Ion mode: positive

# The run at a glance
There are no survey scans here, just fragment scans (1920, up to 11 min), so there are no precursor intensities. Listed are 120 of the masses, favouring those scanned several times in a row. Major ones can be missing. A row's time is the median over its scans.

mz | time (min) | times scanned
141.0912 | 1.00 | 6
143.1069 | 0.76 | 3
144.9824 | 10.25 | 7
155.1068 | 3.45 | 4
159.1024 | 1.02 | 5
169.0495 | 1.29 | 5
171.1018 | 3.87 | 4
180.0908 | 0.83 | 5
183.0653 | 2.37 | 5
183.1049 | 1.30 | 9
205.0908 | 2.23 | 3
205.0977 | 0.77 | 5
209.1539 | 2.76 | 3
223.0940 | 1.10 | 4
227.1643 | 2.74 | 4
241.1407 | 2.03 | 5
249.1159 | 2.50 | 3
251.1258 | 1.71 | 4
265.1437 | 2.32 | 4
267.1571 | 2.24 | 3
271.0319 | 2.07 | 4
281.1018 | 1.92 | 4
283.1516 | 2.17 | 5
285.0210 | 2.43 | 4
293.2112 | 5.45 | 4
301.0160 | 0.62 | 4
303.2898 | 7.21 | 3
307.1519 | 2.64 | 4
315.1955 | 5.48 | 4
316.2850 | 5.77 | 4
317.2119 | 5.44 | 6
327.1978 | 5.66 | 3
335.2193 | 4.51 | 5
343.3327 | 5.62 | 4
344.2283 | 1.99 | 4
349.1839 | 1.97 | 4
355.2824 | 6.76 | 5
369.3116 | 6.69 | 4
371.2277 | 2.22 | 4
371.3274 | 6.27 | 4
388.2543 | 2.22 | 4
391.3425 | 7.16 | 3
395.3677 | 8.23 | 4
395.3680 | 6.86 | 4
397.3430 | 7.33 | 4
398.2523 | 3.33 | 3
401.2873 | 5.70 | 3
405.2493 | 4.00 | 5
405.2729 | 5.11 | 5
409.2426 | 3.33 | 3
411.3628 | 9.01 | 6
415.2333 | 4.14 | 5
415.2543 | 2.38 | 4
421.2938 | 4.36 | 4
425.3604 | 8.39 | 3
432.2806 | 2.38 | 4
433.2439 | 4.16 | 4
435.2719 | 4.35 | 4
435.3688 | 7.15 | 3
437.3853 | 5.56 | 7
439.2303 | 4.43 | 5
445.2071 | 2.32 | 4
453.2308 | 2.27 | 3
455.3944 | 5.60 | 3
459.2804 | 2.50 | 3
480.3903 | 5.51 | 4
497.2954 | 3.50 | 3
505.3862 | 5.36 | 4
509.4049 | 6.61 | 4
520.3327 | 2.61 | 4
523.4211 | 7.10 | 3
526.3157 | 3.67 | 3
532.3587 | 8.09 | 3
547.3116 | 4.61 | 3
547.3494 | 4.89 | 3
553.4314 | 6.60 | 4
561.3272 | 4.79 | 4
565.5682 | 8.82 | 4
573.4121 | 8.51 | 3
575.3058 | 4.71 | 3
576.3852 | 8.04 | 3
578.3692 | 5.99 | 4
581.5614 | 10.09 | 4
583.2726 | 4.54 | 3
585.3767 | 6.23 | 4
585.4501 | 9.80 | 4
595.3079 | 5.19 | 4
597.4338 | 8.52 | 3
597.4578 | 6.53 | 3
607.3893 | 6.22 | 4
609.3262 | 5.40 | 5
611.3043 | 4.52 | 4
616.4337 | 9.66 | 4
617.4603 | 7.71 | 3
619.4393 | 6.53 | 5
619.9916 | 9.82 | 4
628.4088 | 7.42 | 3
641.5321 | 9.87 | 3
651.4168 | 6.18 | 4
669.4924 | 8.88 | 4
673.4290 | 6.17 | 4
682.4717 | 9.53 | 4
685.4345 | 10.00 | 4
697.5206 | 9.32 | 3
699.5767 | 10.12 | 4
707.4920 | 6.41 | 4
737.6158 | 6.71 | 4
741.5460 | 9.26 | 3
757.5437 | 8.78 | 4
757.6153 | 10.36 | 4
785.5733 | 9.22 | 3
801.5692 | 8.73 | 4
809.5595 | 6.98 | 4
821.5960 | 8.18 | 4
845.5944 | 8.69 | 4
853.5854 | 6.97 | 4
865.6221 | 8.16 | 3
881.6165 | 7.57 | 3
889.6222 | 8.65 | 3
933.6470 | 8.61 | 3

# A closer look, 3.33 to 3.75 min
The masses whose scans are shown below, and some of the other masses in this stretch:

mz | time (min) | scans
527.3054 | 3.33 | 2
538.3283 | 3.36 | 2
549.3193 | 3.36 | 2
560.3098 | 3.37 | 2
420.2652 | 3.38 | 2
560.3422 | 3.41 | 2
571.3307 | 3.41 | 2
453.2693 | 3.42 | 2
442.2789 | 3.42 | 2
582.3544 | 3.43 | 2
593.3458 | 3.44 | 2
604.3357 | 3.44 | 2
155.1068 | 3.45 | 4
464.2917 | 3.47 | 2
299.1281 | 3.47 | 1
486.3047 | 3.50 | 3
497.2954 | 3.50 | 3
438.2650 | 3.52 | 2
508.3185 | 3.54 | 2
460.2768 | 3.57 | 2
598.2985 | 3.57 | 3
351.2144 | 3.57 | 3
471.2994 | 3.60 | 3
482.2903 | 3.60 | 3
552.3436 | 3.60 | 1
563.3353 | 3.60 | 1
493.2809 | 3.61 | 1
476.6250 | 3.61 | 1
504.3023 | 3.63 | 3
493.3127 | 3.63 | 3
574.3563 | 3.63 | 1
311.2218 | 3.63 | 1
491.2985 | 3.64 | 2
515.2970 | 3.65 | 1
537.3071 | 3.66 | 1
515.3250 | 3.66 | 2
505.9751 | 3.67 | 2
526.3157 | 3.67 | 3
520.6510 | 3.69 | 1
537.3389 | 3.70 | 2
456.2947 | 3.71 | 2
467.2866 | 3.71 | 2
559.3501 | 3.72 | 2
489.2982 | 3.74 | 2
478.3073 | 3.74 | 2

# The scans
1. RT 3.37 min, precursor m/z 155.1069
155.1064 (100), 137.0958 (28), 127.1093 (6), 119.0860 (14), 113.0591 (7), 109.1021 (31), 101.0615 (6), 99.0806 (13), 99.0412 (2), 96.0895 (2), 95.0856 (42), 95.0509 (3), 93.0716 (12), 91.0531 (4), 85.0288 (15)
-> Likely formula C9H14O2 ([M+H]+, ion C9H15O2+). A better scan would help confirm this.
Candidates for C9H14O2 [M+H]+, with the chance of each: Octahydrocoumarin, trans-(-)-, O=C1CCC2CCCCC2O1: 30%; 5-pent-1-enyloxolan-2-one, CCCC=CC1CCC(=O)O1: 16%; 5-(3-methylbut-1-enyl)oxolan-2-one, CC(C)C=CC1CCC(=O)O1: 4%; 5-(2,2-dimethylcyclopropyl)oxolan-2-one, CC1(C)CC1C1CCC(=O)O1: 3%; not listed: 47%
Assigned peaks: m/z 85.0288 C4H5O2+; m/z 95.0856 C7H11+; m/z 99.0806 C6H11O+; m/z 109.1021 C8H13+; m/z 113.0591 C6H9O2+; m/z 119.0860 C9H11+; m/z 137.0958 C9H13O+; m/z 155.1064 C9H15O2+ precursor

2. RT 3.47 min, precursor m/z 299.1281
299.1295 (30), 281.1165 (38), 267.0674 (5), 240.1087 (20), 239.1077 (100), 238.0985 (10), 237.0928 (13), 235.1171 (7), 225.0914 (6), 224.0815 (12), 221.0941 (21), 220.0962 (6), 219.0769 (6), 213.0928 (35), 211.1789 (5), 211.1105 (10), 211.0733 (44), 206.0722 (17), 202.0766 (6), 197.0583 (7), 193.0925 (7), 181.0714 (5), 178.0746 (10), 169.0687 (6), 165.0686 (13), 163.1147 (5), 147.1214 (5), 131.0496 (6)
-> Ion formula probably C18H19O4+. The call may need more than this one scan.

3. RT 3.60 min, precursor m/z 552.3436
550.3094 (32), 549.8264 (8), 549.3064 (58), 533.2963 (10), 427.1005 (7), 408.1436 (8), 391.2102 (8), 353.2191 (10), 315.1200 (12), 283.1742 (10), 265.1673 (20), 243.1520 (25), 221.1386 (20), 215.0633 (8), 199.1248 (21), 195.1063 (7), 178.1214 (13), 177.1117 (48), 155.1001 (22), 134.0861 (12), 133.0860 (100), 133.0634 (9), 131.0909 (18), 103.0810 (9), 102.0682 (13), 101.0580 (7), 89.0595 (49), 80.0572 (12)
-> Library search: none. No confident formula. By mass alone: 89.0595 C4H9O2+. Often a marker: 89.0595 (polyethylene glycol unit); isomers are possible.

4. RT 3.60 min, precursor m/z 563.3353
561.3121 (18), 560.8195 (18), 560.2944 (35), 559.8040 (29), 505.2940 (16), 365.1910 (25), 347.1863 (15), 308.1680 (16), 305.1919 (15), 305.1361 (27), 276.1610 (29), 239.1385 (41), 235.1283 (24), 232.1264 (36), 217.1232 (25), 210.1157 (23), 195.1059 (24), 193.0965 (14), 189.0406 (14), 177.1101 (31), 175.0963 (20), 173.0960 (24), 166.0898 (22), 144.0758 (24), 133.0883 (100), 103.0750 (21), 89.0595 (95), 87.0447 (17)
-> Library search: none. No confident formula. By mass alone: 89.0595 C4H9O2+, 87.0447 C4H7O2+. Often a marker: 89.0595 (polyethylene glycol unit); isomers are possible.

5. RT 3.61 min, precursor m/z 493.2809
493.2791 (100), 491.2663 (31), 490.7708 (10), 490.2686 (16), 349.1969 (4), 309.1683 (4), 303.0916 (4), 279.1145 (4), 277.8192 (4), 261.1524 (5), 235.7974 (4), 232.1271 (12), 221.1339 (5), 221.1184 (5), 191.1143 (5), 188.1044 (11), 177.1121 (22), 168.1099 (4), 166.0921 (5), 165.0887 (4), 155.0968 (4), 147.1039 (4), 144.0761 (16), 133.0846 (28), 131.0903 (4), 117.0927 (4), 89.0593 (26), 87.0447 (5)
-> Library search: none. No confident formula. By mass alone: 144.0761 C5H10N3O2+, 89.0593 C4H9O2+, 87.0447 C4H7O2+. Often a marker: 89.0593 (polyethylene glycol unit); isomers are possible.

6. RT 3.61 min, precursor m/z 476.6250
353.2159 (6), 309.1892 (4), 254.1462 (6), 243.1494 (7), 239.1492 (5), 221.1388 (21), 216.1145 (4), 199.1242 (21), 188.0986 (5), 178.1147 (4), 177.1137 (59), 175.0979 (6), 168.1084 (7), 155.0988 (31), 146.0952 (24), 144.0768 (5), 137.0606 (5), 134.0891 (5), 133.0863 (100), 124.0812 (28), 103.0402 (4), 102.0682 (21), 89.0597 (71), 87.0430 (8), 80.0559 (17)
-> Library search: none. No confident formula. By mass alone: 89.0597 C4H9O2+. Often a marker: 89.0597 (polyethylene glycol unit); isomers are possible.

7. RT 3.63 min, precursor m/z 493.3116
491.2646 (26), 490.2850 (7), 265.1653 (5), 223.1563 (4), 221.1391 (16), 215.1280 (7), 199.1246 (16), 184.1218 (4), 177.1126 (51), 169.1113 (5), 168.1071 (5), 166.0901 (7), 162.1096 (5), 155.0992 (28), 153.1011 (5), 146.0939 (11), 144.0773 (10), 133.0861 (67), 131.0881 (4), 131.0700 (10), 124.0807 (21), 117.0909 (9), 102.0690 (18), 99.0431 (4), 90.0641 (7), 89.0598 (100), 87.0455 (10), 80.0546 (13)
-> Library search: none. No confident formula. By mass alone: 89.0598 C4H9O2+. Often a marker: 89.0598 (polyethylene glycol unit); isomers are possible.

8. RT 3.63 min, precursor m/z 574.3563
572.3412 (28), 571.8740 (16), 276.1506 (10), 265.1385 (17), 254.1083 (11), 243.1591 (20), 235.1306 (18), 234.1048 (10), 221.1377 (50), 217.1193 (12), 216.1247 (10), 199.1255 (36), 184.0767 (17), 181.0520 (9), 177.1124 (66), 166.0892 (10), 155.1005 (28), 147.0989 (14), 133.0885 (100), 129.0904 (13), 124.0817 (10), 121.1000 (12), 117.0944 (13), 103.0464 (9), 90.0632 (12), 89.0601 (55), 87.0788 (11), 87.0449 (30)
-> Ion formula probably C29H52NO10+. A better scan would help confirm this.
Assigned peaks: m/z 87.0449 C4H7O2+; m/z 89.0601 C4H9O2+; m/z 129.0904 C7H13O2+; m/z 184.0767 C12H10NO+; m/z 221.1377 C10H21O5+; m/z 243.1591 C13H23O4+; m/z 254.1083 C20H14+•

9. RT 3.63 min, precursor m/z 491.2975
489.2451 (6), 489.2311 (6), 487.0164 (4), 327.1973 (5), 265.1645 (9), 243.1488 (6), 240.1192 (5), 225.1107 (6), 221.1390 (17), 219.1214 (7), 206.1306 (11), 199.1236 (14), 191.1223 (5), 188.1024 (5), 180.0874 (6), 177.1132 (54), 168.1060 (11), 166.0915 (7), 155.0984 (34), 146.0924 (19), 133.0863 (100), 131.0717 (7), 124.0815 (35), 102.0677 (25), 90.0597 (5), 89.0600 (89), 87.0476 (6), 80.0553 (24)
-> Ion formula probably C28H43O7+. A better scan would help confirm this.
Assigned peaks: m/z 206.1306 C13H18O2+•; m/z 265.1645 C12H25O6+

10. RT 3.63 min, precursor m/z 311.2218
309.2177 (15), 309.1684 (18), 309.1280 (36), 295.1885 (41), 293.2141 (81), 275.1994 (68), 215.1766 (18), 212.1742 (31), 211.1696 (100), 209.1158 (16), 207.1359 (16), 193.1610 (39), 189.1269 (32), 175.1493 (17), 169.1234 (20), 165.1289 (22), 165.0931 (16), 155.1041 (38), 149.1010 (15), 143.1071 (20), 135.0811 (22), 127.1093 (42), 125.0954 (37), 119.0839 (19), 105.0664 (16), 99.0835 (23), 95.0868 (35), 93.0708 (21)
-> Ion formula C18H31O4+; adduct and structure open. A better scan would help confirm this.

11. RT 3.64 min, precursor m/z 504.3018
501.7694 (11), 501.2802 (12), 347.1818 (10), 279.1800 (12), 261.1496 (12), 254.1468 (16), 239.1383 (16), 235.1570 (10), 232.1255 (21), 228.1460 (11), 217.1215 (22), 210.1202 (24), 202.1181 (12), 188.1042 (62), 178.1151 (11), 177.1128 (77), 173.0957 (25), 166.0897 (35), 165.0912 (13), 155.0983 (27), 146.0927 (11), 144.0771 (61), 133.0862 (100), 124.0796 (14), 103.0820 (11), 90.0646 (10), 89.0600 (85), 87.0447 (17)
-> Ion formula probably C21H46NO12+. A better scan would help confirm this.
Assigned peaks: m/z 87.0447 C4H7O2+; m/z 89.0600 C4H9O2+; m/z 165.0912 C10H13O2+; m/z 173.0957 C12H13O+; m/z 217.1215 C14H17O2+; m/z 232.1255 C18H16+•; m/z 261.1496 C16H21O3+; m/z 279.1800 C13H27O6+

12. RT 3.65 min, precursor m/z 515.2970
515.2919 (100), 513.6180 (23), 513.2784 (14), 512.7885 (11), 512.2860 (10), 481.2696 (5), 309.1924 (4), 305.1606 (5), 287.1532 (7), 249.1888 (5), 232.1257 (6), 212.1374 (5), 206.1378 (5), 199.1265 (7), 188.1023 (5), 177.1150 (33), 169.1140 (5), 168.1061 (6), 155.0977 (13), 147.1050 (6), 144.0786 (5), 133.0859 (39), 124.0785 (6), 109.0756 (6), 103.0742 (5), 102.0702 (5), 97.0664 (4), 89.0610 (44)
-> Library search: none. No confident formula. By mass alone: 109.0756 C6H9N2+.

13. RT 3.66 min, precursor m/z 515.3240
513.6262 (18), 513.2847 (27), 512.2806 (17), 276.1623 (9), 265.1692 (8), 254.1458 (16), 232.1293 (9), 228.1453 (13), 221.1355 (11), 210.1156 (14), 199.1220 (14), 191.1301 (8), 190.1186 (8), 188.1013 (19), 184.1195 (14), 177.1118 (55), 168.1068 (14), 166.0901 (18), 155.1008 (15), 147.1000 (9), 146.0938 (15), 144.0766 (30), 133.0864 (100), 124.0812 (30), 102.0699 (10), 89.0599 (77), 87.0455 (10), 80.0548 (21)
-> Ion formula probably C23H48NO11+. What was isolated is the M+1 isotope of that ion.

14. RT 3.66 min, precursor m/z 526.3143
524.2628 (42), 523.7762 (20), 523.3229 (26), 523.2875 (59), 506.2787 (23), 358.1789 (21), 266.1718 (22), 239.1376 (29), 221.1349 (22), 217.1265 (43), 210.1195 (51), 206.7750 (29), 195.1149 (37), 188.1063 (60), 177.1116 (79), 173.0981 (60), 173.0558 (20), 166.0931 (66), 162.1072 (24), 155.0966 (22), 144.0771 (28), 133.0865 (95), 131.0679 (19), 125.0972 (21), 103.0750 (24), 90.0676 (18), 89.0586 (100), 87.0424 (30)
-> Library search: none. No confident formula. By mass alone: 173.0558 C6H9N2O4+.

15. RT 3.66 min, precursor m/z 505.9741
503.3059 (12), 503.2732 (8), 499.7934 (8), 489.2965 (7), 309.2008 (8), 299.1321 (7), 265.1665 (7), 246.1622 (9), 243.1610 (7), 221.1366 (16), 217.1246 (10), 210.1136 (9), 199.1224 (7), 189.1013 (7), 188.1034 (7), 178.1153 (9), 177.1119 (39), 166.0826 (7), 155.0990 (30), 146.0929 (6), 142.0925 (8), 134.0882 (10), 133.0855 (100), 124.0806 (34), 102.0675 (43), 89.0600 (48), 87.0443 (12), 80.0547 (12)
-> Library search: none. No confident formula. By mass alone: 89.0600 C4H9O2+, 87.0443 C4H7O2+. Often a marker: 89.0600 (polyethylene glycol unit); isomers are possible.

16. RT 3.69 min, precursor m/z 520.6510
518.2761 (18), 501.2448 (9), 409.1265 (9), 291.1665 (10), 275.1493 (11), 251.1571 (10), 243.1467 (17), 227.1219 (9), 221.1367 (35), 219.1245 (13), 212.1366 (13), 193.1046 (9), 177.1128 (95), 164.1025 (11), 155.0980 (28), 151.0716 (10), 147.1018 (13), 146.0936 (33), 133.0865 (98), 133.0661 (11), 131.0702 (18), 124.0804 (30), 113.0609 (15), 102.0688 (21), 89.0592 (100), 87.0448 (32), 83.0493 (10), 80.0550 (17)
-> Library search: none. No confident formula. By mass alone: 147.1018 C7H15O3+, 131.0702 C6H11O3+, 89.0592 C4H9O2+, 87.0448 C4H7O2+, 83.0493 C5H7O+. Often a marker: 89.0592 (polyethylene glycol unit); isomers are possible.

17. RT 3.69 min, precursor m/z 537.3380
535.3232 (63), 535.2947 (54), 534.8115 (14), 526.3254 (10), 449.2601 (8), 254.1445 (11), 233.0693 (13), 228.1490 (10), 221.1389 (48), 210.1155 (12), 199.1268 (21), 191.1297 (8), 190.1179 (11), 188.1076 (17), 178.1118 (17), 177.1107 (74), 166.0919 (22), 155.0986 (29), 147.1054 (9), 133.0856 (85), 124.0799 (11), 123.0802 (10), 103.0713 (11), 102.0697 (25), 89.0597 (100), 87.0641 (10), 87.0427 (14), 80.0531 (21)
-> Ion formula probably C27H54O6PS+. A better scan would help confirm this.

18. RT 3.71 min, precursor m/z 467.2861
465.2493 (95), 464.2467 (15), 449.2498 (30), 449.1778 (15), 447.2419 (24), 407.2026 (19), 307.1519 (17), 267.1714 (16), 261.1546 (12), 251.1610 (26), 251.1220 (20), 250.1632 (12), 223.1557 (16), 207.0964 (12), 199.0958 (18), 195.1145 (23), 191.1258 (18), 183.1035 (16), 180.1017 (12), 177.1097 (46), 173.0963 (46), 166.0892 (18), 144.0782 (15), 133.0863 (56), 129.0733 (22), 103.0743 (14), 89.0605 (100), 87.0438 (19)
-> Ion formula probably C22H43O10+. A better scan would help confirm this. Some main peaks are unassigned, so the spectrum may be mixed.

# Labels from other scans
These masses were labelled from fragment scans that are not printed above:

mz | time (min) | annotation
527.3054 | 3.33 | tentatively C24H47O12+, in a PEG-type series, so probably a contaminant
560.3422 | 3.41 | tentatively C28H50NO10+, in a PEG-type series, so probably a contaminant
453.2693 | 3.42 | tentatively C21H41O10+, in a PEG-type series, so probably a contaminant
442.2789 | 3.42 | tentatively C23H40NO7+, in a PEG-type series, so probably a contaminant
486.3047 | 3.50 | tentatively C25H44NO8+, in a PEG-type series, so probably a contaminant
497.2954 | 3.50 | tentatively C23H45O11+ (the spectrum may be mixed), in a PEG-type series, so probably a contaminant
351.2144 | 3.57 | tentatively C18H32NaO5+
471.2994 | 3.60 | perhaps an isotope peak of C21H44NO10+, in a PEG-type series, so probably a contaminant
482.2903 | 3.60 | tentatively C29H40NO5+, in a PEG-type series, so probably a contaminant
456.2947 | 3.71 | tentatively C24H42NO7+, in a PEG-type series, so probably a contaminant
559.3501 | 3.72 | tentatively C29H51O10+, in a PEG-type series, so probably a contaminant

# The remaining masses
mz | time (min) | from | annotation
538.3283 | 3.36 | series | probably a PEG-type polymer or detergent, in a series 44.026 Da apart in neutral mass
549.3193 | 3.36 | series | probably a PEG-type polymer or detergent, in a series 44.026 Da apart in neutral mass
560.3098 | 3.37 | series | probably a PEG-type polymer or detergent, in a series 44.026 Da apart in neutral mass
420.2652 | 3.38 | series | probably a PEG-type polymer or detergent, in a series 44.026 Da apart in neutral mass
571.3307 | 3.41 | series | probably a PEG-type polymer or detergent, in a series 44.026 Da apart in neutral mass
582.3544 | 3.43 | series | probably a PEG-type polymer or detergent, in a series 44.026 Da apart in neutral mass
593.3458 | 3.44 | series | probably a PEG-type polymer or detergent, in a series 44.026 Da apart in neutral mass
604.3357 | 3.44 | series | probably a PEG-type polymer or detergent, in a series 44.026 Da apart in neutral mass
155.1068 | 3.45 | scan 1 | probably C9H14O2 [M+H]+
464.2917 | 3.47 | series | probably a PEG-type polymer or detergent, in a series 44.026 Da apart in neutral mass
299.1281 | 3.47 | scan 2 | tentatively C18H19O4+
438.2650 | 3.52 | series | probably a PEG-type polymer or detergent, in a series 44.026 Da apart in neutral mass
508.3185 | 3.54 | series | probably a PEG-type polymer or detergent, in a series 44.026 Da apart in neutral mass
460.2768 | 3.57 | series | probably a PEG-type polymer or detergent, in a series 44.026 Da apart in neutral mass
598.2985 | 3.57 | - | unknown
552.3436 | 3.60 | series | probably a PEG-type polymer or detergent, in a series 44.026 Da apart in neutral mass
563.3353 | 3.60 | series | probably a PEG-type polymer or detergent, in a series 44.026 Da apart in neutral mass
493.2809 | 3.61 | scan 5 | unknown
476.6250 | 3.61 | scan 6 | unknown
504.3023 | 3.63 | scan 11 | tentatively C21H46NO12+, in a PEG-type series, so probably a contaminant
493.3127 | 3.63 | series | probably a PEG-type polymer or detergent, in a series 44.026 Da apart in neutral mass
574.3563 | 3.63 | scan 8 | tentatively C29H52NO10+, in a PEG-type series, so probably a contaminant
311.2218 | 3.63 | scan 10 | probably C18H31O4+
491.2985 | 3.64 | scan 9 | tentatively C28H43O7+
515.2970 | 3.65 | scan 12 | unknown
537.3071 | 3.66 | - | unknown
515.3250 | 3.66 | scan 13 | perhaps an isotope peak of C23H48NO11+, in a PEG-type series, so probably a contaminant
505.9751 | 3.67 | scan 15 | unknown
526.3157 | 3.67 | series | probably a PEG-type polymer or detergent, in a series 44.026 Da apart in neutral mass
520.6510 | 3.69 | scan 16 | unknown
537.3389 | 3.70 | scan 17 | tentatively C27H54O6PS+, in a PEG-type series, so probably a contaminant
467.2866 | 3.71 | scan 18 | tentatively C22H43O10+ (the spectrum may be mixed)
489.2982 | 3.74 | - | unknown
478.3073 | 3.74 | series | probably a PEG-type polymer or detergent, in a series 44.026 Da apart in neutral mass